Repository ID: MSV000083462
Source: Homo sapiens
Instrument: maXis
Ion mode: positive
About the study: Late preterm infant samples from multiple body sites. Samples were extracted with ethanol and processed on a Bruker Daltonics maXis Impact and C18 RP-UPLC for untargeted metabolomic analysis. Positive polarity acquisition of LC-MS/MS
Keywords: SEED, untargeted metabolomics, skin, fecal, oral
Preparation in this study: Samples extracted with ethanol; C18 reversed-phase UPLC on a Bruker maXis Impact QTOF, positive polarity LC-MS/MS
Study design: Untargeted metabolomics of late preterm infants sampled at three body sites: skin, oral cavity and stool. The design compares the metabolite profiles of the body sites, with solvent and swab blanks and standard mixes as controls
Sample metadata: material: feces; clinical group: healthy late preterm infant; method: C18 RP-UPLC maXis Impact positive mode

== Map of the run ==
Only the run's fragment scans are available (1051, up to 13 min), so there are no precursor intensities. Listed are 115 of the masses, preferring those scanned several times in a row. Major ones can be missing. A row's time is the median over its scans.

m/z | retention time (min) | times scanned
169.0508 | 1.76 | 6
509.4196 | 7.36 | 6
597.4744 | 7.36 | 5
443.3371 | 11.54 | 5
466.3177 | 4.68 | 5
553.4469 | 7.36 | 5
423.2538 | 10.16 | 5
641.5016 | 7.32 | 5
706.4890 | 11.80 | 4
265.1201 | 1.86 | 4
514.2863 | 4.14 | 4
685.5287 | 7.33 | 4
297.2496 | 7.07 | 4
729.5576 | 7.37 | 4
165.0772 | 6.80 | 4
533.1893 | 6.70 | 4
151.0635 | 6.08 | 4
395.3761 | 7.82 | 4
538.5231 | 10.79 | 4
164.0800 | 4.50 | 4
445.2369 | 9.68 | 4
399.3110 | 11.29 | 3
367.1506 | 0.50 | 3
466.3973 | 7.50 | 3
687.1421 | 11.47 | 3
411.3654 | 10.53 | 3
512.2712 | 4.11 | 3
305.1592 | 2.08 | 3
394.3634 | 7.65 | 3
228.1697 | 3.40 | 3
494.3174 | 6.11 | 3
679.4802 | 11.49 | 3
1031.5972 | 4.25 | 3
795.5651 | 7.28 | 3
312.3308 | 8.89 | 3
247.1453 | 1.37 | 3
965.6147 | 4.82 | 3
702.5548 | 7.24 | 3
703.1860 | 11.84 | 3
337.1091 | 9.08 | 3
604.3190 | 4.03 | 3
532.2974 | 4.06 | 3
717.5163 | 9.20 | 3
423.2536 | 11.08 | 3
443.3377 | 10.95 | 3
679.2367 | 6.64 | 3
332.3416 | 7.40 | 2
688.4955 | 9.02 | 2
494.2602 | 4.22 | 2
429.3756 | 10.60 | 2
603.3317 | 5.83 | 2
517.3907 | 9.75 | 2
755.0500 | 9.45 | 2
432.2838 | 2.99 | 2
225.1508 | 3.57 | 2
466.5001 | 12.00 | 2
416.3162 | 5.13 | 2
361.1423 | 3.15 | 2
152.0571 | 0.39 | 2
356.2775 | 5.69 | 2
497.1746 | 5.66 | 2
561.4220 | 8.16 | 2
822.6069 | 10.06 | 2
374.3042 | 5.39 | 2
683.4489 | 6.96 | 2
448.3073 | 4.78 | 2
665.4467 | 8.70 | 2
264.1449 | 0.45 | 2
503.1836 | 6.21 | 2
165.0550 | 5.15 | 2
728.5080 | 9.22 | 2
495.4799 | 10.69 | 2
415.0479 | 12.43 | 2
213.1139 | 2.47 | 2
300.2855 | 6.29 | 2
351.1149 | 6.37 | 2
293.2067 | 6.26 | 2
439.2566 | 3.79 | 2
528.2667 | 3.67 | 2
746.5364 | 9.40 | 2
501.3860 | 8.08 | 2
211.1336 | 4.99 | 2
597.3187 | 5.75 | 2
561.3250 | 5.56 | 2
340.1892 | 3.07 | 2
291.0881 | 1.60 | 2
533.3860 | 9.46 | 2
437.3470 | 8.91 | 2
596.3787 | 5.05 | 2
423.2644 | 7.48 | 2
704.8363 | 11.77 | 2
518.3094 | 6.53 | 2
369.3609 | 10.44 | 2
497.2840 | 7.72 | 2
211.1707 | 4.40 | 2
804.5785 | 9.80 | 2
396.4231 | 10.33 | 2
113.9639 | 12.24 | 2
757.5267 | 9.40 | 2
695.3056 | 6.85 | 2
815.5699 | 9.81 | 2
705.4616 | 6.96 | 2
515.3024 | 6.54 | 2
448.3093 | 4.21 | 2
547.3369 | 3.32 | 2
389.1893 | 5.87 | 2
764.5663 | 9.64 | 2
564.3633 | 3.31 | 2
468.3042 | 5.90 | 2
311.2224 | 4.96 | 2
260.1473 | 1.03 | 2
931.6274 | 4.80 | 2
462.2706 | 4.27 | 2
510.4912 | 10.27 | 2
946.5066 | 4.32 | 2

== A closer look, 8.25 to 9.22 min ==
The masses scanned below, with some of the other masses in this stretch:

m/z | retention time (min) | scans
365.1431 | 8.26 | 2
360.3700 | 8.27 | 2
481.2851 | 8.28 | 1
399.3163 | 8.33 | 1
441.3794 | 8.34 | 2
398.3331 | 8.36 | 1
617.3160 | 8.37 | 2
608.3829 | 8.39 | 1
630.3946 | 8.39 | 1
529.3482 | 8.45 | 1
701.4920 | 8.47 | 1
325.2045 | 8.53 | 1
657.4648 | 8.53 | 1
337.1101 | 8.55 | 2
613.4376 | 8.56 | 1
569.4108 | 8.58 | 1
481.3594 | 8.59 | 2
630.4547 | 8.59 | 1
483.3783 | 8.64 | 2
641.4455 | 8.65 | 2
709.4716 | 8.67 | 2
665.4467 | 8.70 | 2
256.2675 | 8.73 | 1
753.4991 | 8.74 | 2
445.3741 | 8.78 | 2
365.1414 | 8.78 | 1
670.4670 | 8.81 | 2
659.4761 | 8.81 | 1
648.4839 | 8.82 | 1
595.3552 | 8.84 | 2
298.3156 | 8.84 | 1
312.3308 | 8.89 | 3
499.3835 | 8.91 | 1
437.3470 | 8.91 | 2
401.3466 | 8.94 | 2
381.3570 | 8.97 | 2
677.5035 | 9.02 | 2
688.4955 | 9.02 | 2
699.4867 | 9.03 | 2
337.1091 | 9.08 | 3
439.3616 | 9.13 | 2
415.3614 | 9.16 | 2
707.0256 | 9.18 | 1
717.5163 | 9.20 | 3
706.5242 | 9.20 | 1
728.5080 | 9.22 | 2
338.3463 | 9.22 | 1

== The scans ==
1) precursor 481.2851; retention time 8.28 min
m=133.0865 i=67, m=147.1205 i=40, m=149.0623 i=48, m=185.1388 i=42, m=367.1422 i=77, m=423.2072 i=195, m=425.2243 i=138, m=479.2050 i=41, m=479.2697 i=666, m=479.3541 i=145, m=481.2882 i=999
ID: Likely formula C32H36N2O2 ([M+H]+, ion C32H37N2O2+).

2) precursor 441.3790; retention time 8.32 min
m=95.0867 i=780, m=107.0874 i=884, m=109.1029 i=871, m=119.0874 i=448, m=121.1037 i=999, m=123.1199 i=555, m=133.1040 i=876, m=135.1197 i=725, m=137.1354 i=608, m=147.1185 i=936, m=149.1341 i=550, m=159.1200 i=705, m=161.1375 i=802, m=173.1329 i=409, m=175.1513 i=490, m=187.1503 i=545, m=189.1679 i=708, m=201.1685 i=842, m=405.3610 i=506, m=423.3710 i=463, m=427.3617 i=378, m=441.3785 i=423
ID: Ion formula C30H49O2+; adduct and structure open. A better scan would help confirm this.

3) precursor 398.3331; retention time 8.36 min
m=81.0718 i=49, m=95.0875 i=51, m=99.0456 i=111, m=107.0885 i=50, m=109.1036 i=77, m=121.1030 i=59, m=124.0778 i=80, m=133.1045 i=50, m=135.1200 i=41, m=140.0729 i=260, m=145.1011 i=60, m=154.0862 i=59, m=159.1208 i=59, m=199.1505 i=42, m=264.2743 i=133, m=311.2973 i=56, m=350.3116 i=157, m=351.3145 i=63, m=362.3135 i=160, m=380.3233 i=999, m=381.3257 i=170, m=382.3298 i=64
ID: Ion formula C23H44NO4+; adduct and structure open.

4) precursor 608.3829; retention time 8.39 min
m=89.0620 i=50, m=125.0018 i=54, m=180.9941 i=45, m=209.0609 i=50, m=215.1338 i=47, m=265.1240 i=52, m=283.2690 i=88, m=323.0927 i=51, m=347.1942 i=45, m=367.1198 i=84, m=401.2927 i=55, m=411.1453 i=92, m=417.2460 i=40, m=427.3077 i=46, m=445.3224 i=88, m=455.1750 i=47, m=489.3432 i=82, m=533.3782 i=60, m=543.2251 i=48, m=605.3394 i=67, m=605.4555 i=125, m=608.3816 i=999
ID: Fragments with one fitting formula: 89.0620 C4H9O2+.

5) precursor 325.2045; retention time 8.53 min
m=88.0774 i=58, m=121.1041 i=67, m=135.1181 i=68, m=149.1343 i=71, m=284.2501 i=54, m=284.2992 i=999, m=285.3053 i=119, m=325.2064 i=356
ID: Tentative composition C18H29O5+. This spectrum alone may not be enough to confirm it. Much of the strong signal is not assigned to this ion.

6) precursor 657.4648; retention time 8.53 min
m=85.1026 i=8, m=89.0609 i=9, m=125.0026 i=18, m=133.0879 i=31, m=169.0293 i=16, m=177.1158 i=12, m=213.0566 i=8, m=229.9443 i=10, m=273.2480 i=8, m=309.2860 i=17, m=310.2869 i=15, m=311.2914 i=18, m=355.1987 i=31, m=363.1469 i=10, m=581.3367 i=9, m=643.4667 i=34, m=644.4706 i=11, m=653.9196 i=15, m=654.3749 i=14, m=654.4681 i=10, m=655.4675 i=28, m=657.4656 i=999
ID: Tentative composition C34H66NaO10+. A better scan would help confirm this.

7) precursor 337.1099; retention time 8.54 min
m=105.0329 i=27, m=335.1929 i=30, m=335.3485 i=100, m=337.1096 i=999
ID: Tentative composition C18H18NaO5+. A better scan would help confirm this.

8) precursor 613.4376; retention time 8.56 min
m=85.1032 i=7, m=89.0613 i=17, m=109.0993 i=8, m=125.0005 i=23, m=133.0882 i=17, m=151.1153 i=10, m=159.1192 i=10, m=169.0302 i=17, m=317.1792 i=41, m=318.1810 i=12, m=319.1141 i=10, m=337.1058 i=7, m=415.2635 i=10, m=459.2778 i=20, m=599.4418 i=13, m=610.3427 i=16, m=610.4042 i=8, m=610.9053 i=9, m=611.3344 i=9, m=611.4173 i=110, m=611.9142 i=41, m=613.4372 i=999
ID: Ion formula C32H62NaO9+; adduct and structure open. Another ion of the same compound would help confirm this.

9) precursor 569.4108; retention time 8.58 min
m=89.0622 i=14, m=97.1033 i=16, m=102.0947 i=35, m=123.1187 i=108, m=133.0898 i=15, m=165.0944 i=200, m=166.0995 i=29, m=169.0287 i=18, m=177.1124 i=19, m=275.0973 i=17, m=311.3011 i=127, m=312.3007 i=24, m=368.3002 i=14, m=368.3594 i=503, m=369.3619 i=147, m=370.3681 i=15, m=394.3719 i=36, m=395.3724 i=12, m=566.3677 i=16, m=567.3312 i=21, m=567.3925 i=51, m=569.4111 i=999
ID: Tentative composition C30H58NaO8+. Another ion of the same compound would help confirm this.

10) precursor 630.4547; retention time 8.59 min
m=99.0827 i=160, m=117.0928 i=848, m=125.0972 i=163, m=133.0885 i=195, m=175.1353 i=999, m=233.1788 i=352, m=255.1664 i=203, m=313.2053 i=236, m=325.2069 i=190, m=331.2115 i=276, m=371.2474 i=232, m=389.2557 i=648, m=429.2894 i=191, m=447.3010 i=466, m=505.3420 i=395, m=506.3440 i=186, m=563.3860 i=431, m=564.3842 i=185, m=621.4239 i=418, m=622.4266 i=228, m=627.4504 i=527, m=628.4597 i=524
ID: Tentative composition C32H65NNaO9+. Another ion of the same compound would help confirm this. Estimated probability 0.53.
Peak formulas, by exact mass:
447.3010 = C23H43O8+
429.2894 = C21H42NaO7+
175.1353 = C9H19O3+
125.0972 = C8H13O+
117.0928 = C6H13O2+
99.0827 = C6H11O+

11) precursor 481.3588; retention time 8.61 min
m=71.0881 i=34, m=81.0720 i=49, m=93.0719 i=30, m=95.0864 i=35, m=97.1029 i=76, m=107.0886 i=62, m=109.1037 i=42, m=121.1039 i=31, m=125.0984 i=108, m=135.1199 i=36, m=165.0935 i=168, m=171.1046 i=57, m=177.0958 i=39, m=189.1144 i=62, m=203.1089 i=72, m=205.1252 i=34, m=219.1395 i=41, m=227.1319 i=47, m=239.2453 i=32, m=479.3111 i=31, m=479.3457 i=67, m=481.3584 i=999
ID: Fragments with one fitting formula: 125.0984 C8H13O+, 97.1029 C7H13+, 95.0864 C7H11+, 93.0719 C7H9+, 81.0720 C6H9+.

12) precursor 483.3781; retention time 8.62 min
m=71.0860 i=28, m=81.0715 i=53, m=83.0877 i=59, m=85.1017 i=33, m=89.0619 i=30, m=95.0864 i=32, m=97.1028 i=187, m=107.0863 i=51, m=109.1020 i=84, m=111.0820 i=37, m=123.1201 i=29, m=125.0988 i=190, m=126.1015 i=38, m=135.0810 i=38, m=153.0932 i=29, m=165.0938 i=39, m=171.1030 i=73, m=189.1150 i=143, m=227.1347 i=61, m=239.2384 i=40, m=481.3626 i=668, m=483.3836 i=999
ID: Tentative composition C30H52NaO3+. A better scan would help confirm this.

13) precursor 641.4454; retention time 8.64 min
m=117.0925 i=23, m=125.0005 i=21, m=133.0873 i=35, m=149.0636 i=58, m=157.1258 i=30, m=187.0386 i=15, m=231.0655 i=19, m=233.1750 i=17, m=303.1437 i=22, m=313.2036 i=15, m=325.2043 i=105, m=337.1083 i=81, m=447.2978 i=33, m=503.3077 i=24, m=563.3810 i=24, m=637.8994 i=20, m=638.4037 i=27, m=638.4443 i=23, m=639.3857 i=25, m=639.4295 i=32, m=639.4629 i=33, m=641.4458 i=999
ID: No confident match or formula.

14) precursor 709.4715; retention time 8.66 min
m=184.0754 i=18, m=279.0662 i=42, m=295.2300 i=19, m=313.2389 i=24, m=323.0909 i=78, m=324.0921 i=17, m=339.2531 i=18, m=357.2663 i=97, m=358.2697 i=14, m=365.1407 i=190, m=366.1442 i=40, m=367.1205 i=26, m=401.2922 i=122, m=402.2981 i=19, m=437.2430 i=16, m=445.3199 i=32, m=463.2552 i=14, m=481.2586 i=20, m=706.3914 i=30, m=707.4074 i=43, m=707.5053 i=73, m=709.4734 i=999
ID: Candidate ion formulas, none certain: C43H65O8+, score 0.12.

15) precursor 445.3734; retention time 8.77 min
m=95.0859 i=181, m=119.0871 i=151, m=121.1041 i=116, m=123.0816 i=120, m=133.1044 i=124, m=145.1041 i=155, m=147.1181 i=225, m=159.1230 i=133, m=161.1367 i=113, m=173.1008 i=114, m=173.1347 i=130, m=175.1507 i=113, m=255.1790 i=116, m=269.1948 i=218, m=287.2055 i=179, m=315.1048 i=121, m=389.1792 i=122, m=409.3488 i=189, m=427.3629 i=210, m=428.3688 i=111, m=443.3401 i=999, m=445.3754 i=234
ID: Tentative composition C29H49O3+. A better scan would help confirm this. Much of the strong signal is not assigned to this ion.

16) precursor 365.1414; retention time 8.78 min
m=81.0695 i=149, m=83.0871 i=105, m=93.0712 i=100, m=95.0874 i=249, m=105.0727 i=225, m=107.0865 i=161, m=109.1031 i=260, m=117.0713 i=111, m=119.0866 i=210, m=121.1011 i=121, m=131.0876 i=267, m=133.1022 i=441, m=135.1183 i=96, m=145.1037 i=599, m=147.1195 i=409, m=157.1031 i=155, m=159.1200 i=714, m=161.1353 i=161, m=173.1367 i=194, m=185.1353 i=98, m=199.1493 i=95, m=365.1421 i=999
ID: Tentative composition C22H21O5+. Estimated probability 0.64.
Peak formulas, by exact mass:
365.1421 = precursor
185.1353 = C14H17+
157.1031 = C12H13+
147.1195 = C11H15+
145.1037 = C11H13+
135.1183 = C10H15+
133.1022 = C10H13+
131.0876 = C10H11+
121.1011 = C9H13+
119.0866 = C9H11+
117.0713 = C9H9+
109.1031 = C8H13+
107.0865 = C8H11+
95.0874 = C7H11+
93.0712 = C7H9+
83.0871 = C6H11+
81.0695 = C6H9+

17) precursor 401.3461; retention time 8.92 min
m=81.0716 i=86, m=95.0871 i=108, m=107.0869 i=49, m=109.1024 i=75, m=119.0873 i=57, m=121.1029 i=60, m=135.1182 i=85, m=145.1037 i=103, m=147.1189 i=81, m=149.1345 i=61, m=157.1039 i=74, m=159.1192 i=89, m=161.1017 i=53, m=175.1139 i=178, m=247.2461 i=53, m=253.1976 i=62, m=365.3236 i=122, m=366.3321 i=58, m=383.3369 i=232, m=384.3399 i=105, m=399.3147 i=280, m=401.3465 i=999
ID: Likely formula C27H44O2 ([M+H]+, ion C27H45O2+). Estimated probability 0.78. Class: Steroids and steroid derivatives. A better scan would help confirm this.
Peak formulas, by exact mass:
401.3465 = precursor
383.3369 = C27H43O+ loss of H2O
365.3236 = C27H41+ loss of 2 H2O
247.2461 = C18H31+
175.1139 = C12H15O+
159.1192 = C12H15+
149.1345 = C11H17+
147.1189 = C11H15+
145.1037 = C11H13+
135.1182 = C10H15+
121.1029 = C9H13+
119.0873 = C9H11+
109.1024 = C8H13+
107.0869 = C8H11+
95.0871 = C7H11+
81.0716 = C6H9+

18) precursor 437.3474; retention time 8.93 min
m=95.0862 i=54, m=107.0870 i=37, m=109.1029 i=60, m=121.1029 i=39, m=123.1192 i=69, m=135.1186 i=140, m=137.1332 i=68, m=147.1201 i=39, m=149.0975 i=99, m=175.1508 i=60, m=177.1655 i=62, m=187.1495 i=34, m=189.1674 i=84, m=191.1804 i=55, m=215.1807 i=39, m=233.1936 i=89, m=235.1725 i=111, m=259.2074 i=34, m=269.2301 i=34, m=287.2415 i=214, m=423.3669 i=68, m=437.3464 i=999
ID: Ion formula C30H45O2+; adduct and structure open. A better scan would help confirm this. Estimated probability 0.96.
Ranked candidates for C30H44O2 [M+H]+:
CC1CCC2(C)CCC3(C)C(=CC(=O)C4C5(C)C=CC(=O)C(C)(C)C5CCC43C)C2C1C (in silico) 0.10
CC1(C)CCC2(C)CCC3(C)C(=CC(=O)C4C5(C)C=CC(=O)C(C)(C)C5CCC43C)C2C1 (in silico) 0.09
none of these 0.81
Peak formulas, by exact mass:
437.3464 = precursor
287.2415 = C20H31O+
269.2301 = C20H29+
259.2074 = C18H27O+
235.1725 = C15H23O2+
233.1936 = C16H25O+
215.1807 = C16H23+
191.1804 = C14H23+
187.1495 = C14H19+
177.1655 = C13H21+
175.1508 = C13H19+
149.0975 = C10H13O+
137.1332 = C10H17+
135.1186 = C10H15+
123.1192 = C9H15+
121.1029 = C9H13+
109.1029 = C8H13+
107.0870 = C8H11+
95.0862 = C7H11+

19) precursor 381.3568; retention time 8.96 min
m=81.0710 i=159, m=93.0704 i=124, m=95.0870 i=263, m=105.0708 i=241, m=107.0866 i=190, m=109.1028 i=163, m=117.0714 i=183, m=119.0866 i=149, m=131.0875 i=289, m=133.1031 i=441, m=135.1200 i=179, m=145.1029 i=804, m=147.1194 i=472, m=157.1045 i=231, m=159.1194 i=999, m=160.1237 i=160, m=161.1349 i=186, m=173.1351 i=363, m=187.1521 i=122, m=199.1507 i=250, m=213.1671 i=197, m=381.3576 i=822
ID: Fragments with one fitting formula: 119.0866 C9H11+, 109.1028 C8H13+, 107.0866 C8H11+, 105.0708 C8H9+, 95.0870 C7H11+, 81.0710 C6H9+.

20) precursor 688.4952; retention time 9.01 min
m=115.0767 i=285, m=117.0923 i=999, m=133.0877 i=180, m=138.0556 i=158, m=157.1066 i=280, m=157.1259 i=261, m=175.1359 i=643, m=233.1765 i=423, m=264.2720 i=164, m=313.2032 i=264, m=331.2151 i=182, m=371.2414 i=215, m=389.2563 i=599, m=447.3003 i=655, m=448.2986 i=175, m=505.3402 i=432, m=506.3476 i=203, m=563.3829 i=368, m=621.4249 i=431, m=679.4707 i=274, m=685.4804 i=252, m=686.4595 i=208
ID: Tentative composition C37H70NO10+. Another ion of the same compound would help confirm this. Estimated probability 0.51.
Peak formulas, by exact mass:
563.3829 = C29H55O10+
505.3402 = C26H49O9+
447.3003 = C23H43O8+
389.2563 = C20H37O7+
331.2151 = C17H31O6+
313.2032 = C17H29O5+
264.2720 = C18H34N+
233.1765 = C12H25O4+
117.0923 = C6H13O2+
115.0767 = C6H11O2+

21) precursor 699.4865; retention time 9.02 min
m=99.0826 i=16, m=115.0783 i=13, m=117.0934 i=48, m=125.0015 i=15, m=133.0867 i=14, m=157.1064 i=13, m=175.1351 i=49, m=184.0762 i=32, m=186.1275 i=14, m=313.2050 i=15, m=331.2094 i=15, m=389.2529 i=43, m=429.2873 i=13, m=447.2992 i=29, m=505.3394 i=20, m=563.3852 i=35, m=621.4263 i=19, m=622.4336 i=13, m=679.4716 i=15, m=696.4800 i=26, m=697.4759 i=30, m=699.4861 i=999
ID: Fragments with one fitting formula: 117.0934 C6H13O2+, 99.0826 C6H11O+.

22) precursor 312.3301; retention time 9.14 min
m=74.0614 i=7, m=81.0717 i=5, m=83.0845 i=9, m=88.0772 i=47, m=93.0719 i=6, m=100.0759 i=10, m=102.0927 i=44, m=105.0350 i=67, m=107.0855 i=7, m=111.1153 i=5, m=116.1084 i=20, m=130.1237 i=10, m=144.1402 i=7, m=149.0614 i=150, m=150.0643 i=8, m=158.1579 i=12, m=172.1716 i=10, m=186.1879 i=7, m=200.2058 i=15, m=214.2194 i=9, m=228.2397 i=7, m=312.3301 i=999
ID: Likely formula C20H41NO ([M+H]+, ion C20H42NO+).

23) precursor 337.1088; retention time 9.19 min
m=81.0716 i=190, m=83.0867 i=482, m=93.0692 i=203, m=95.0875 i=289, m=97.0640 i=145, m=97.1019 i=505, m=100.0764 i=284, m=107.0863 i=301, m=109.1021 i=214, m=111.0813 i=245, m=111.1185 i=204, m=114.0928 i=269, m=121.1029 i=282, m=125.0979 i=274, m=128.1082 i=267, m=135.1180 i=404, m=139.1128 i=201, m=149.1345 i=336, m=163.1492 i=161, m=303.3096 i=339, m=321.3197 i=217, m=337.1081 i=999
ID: Tentative composition C18H18NaO5+. A better scan would help confirm this.

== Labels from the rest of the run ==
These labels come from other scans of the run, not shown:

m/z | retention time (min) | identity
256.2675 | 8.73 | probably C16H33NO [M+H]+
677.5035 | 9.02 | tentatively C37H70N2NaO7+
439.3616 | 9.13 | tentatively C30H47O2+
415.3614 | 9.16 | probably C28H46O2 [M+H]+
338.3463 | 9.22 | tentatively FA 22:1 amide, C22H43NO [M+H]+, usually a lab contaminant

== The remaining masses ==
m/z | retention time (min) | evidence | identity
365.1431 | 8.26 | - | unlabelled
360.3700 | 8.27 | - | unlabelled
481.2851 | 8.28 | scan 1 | probably C32H36N2O2 [M+H]+
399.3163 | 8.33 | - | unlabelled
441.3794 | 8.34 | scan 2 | probably C30H49O2+
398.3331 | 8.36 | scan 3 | probably C23H44NO4+
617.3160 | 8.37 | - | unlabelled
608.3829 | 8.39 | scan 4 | unlabelled
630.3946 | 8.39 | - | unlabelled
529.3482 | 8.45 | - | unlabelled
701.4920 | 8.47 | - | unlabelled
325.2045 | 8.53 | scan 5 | tentatively C18H29O5+ (the spectrum may be mixed)
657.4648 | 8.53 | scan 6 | tentatively C34H66NaO10+
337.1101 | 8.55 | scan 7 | tentatively C18H18NaO5+
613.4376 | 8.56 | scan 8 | probably C32H62NaO9+
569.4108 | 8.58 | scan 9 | tentatively C30H58NaO8+
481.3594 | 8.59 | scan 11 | unlabelled
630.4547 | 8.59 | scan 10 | tentatively C32H65NNaO9+
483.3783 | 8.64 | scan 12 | tentatively C30H52NaO3+
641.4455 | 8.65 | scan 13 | unlabelled
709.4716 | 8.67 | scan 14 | unlabelled
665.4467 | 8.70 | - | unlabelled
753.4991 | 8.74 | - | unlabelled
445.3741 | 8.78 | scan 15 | tentatively C29H49O3+ (the spectrum may be mixed)
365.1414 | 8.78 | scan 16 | tentatively C22H21O5+
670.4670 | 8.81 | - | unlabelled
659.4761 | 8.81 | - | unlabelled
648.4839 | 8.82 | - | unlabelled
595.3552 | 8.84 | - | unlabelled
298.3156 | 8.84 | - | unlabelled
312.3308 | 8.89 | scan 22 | probably C20H41NO [M+H]+
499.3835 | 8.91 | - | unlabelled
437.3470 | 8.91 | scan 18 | probably C30H45O2+
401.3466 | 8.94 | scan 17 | probably C27H44O2 [M+H]+
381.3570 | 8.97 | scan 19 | unlabelled
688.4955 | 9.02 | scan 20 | tentatively C37H70NO10+
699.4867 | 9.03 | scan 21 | unlabelled
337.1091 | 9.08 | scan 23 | tentatively C18H18NaO5+
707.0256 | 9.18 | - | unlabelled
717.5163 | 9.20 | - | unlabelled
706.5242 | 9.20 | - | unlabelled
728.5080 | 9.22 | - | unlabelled